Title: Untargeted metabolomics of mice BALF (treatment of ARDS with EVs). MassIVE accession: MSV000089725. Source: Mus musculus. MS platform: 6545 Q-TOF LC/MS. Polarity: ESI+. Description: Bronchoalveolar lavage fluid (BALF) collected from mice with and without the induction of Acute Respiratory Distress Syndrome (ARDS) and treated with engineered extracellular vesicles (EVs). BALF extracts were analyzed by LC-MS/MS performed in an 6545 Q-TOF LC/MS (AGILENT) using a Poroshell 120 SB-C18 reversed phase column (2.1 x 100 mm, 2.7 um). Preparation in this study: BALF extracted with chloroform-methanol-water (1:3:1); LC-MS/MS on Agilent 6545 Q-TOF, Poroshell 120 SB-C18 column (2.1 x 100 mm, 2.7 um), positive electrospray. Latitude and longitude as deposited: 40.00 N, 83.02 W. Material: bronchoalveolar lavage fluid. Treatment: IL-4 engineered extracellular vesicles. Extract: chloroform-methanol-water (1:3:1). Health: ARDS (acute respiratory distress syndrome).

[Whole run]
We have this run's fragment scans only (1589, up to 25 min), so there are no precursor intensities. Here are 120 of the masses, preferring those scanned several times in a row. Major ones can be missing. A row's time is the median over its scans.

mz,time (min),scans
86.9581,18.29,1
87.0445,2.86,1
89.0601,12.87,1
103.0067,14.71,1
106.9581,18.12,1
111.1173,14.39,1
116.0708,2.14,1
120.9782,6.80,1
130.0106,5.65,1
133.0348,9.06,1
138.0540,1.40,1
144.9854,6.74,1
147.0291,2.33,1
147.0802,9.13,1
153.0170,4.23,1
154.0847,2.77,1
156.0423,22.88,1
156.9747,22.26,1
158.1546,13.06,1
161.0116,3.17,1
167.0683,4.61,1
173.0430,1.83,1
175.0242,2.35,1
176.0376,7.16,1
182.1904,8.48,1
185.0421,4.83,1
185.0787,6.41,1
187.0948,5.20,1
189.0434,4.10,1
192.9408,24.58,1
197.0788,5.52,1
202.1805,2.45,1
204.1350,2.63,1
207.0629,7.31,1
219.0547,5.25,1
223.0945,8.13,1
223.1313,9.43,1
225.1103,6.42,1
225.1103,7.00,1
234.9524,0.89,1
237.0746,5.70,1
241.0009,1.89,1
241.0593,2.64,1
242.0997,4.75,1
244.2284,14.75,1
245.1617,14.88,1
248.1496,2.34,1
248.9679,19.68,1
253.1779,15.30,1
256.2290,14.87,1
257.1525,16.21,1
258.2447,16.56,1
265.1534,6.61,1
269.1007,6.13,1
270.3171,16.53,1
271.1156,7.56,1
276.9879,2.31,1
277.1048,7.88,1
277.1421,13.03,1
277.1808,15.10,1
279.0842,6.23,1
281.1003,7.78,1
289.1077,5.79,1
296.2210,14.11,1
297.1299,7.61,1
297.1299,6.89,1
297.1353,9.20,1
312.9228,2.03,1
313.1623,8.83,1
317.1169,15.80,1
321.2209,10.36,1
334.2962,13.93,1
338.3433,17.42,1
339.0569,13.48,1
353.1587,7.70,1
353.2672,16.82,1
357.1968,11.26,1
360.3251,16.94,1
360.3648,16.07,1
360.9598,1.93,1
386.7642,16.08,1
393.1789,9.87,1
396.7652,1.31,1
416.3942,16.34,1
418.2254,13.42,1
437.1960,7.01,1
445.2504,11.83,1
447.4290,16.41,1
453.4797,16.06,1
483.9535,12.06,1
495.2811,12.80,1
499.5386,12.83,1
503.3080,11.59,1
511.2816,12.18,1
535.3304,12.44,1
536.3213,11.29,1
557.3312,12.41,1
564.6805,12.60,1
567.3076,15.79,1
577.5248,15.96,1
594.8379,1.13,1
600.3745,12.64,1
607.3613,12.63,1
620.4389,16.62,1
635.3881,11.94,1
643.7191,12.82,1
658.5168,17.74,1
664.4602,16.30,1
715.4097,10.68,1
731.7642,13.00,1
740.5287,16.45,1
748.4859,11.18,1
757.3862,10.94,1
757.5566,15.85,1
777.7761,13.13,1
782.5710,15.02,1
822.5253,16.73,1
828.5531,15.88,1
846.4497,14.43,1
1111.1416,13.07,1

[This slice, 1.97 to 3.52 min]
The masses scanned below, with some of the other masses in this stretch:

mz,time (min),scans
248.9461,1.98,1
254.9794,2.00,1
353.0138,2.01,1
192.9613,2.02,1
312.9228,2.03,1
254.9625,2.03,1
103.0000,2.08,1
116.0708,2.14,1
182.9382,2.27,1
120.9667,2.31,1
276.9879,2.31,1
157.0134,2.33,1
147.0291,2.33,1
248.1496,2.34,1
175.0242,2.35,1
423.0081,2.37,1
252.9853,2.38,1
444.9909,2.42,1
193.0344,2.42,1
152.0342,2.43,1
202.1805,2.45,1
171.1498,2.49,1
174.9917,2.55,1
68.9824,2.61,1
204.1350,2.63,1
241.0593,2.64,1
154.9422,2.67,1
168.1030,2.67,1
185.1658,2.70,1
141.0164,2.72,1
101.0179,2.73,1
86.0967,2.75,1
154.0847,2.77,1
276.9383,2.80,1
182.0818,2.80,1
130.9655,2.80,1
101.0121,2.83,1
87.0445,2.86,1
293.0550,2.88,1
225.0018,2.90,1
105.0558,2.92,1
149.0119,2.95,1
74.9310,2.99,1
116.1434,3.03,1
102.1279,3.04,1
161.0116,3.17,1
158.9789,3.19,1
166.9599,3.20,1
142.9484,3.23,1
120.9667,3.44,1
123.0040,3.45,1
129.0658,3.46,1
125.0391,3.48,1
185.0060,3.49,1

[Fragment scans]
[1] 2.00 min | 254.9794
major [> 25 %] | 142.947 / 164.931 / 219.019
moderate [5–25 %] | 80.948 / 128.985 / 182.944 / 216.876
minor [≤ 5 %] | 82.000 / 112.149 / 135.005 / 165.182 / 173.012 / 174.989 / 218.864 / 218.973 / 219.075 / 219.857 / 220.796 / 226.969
Likely inorganic or metal-containing ion. (p = 0.80)

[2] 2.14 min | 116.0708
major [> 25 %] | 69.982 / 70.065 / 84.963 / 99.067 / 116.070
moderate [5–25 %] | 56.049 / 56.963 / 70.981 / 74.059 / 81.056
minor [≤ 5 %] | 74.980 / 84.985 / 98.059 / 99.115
Ion C5H10NO2+, likely [M+H]+ of C5H9NO2; structure open. (p = 0.92).
Ranked candidates for C5H9NO2 [M+H]+: Allylglycine, C=CCC(N)C(=O)O: 0.06; 3-amino-4-hydroxypent-4-en-2-one, C=C(O)C(N)C(C)=O: 0.04; CC(=N)C(O)C(C)=O (in silico): 0.04; not listed: 0.86
Assigned peaks: 56.049 C3H6N+; 70.065 C4H8N+; 74.059 C3H8NO+; 116.070 precursor

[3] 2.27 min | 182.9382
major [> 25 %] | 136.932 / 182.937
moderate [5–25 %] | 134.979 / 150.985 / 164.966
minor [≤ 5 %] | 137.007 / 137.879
The ion is C5H2ClNaO2P+. (p = 0.96)

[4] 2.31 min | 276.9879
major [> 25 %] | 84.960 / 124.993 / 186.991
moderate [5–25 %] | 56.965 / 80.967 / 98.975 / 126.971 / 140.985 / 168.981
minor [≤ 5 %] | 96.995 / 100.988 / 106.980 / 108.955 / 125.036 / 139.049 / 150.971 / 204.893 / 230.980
Likely inorganic or metal-containing ion. (p = 0.80)

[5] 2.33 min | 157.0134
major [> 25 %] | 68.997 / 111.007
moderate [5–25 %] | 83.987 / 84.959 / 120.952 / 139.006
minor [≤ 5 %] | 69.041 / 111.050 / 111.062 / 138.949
Ion C6H5O5+, likely [M+H]+ of C6H4O5; structure open. (p = 0.96).
Ranked candidates for C6H4O5 [M+H]+: 4-hydroxy-6-oxopyran-2-carboxylic acid, O=C(O)c1cc(O)cc(=O)o1: 0.09; 2-hydroxy-6-oxopyran-4-carboxylic acid, O=C(O)c1cc(O)oc(=O)c1: 0.09; 4-hydroxy-6-oxopyran-3-carboxylic acid, O=C(O)c1coc(=O)cc1O: 0.06; not listed: 0.76
Assigned peaks: 68.997 C3HO2+; 111.007 C5H3O3+

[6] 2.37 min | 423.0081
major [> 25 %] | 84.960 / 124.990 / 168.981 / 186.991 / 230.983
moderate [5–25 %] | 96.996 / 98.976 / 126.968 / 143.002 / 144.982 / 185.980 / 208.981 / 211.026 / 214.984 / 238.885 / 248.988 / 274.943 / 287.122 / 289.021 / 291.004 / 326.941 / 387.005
Likely metal adduct ion. (p = 0.51)

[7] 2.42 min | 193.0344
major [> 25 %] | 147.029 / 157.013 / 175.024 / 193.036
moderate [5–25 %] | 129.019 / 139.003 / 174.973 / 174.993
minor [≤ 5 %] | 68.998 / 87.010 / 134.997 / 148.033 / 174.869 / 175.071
Putatively Citric acid (C6H8O7, [M+H]+): O=C(O)CC(O)(CC(=O)O)C(=O)O.
Assigned peaks: 129.019 C5H5O4+; 147.029 C5H7O5+; 157.013 C6H5O5+; 175.024 C6H7O6+; 193.036 precursor

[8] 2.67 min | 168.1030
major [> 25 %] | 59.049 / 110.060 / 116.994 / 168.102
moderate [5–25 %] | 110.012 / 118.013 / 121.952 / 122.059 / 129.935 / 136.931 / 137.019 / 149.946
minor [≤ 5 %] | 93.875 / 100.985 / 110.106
Ranked ion formulas (unconfirmed): C9H14NO2+ 0.08. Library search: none.

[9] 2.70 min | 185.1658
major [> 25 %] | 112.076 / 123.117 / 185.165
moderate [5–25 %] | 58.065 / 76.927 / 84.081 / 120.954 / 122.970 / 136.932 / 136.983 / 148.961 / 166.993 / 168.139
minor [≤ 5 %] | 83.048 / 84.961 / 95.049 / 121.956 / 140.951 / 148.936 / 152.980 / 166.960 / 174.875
The ion is C10H21N2O+. (p = 1.00).
Assigned peaks: 58.065 C3H8N+; 84.081 C5H10N+; 112.076 C6H10NO+; 123.117 C9H15+; 168.139 C10H18NO+; 185.165 precursor

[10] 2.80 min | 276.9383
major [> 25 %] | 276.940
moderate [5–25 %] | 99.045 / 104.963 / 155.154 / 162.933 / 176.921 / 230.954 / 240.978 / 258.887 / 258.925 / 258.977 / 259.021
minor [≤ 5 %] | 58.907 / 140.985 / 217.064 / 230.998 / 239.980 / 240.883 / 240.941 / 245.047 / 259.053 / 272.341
Formula: undetermined. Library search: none.

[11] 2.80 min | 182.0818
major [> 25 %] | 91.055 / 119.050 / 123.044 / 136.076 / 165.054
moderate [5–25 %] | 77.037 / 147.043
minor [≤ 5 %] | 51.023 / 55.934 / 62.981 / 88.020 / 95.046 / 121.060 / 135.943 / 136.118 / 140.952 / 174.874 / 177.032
The ion is C9H12NO3+. (p = 1.00).
Assigned peaks: 51.023 C4H3+; 91.055 C7H7+; 119.050 C8H7O+; 123.044 C7H7O2+; 136.076 C8H10NO+; 165.054 C9H9O3+

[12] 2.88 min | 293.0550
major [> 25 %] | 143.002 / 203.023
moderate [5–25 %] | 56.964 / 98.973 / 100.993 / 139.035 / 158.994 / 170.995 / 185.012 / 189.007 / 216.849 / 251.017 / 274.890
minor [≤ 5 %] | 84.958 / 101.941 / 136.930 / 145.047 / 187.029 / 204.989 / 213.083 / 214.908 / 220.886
Ranked ion formulas (unconfirmed): C9H14N2O7P+ 0.12. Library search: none.

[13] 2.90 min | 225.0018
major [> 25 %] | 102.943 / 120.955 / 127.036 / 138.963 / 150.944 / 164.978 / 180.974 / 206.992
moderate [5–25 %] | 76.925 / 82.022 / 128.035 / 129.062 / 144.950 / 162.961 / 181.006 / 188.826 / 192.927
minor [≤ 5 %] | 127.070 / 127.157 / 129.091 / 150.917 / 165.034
Losses from the precursor: H2O to 206.992. Formula: undetermined. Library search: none.

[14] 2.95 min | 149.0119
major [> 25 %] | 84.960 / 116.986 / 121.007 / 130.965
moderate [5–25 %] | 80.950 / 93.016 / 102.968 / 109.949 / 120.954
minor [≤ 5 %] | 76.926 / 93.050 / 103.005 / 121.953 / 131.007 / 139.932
Likely inorganic or metal-containing ion. (p = 0.80)

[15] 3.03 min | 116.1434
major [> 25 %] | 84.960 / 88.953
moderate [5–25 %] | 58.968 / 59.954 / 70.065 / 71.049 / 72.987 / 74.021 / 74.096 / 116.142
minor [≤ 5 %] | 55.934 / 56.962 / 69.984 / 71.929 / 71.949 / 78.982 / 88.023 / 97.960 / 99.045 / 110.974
Losses from the precursor: C3H6 to 74.096. Formula: undetermined. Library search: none.

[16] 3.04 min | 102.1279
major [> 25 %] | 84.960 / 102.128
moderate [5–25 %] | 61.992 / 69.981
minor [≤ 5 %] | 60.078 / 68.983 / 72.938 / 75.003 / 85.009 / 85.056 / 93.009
Ion formula probably C6H16N+. This spectrum alone may not be enough to confirm it.

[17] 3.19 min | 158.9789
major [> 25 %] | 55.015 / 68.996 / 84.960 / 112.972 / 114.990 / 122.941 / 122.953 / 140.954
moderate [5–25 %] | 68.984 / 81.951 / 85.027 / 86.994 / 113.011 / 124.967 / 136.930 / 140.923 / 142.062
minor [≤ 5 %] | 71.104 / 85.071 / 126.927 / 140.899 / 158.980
Losses from the precursor: CO2 to 114.990, CH2O2 to 112.972. Formula: undetermined. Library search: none.

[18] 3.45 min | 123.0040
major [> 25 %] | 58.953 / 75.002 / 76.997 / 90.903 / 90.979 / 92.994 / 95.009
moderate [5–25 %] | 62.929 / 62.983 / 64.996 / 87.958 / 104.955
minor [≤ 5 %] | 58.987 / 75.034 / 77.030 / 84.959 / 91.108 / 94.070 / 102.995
Likely inorganic or metal-containing ion. This scan alone may not settle the call. (p = 0.75)

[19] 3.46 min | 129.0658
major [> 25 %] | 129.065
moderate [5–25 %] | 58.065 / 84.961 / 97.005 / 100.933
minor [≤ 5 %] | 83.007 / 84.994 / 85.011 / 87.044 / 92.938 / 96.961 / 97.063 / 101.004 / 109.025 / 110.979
Ion formula probably C5H9N2O2+.

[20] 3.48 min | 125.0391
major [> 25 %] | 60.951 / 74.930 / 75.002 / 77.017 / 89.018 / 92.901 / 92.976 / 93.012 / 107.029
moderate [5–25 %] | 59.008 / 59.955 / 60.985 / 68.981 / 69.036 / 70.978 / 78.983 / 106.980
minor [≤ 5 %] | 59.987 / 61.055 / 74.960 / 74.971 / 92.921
Likely aluminium adduct ion: AlC2H10O4+. This scan alone may not settle the call. (p = 0.72)

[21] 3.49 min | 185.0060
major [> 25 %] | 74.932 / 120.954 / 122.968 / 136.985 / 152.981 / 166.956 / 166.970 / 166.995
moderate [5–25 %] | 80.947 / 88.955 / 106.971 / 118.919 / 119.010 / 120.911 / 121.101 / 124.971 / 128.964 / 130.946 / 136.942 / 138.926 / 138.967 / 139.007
Losses from the precursor: H2O to 166.995. Formula: undetermined. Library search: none.

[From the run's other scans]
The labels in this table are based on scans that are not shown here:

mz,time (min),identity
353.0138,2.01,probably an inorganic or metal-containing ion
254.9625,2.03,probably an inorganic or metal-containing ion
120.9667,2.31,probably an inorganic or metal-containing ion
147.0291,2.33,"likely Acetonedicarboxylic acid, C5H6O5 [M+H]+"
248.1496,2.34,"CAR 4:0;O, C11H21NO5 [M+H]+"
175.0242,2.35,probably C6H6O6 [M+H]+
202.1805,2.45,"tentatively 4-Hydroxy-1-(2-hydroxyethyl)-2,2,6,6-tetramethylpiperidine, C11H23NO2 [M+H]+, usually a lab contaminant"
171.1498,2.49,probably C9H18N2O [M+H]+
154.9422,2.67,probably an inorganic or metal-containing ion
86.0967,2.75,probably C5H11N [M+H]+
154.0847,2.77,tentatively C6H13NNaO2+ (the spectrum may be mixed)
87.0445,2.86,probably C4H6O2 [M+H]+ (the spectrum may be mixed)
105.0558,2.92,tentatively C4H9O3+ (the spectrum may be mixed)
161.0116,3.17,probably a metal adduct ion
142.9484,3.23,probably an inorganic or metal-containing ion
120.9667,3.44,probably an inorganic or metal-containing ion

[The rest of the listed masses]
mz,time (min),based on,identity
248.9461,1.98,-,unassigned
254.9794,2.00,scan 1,probably an inorganic or metal-containing ion
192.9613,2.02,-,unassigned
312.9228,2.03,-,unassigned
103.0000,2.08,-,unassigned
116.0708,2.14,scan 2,probably C5H9NO2 [M+H]+
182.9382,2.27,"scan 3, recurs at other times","C5H2ClNaO2P+ (perhaps background, or a peak's tail)"
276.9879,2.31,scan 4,probably an inorganic or metal-containing ion
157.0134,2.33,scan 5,probably C6H4O5 [M+H]+
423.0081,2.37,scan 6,probably a metal adduct ion
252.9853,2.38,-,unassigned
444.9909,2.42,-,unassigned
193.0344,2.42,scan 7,"putatively Citric acid, C6H8O7 [M+H]+"
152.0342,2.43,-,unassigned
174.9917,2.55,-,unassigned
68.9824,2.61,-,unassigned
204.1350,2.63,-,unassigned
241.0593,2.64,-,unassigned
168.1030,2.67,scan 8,unassigned
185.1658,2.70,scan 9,C10H21N2O+
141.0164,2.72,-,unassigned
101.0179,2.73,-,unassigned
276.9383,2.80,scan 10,unassigned
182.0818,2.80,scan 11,C9H12NO3+
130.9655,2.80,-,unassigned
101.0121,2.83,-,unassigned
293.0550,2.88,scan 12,unassigned
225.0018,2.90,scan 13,unassigned
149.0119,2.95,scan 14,probably an inorganic or metal-containing ion
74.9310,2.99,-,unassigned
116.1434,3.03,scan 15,unassigned
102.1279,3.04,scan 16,tentatively C6H16N+
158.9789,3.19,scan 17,unassigned
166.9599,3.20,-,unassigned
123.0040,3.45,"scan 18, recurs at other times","probably an inorganic or metal-containing ion (perhaps background, or a peak's tail)"
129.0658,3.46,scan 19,tentatively C5H9N2O2+
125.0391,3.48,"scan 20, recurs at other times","probably an aluminium adduct ion (perhaps background, or a peak's tail)"
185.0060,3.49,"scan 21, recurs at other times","unassigned (perhaps background, or a peak's tail)"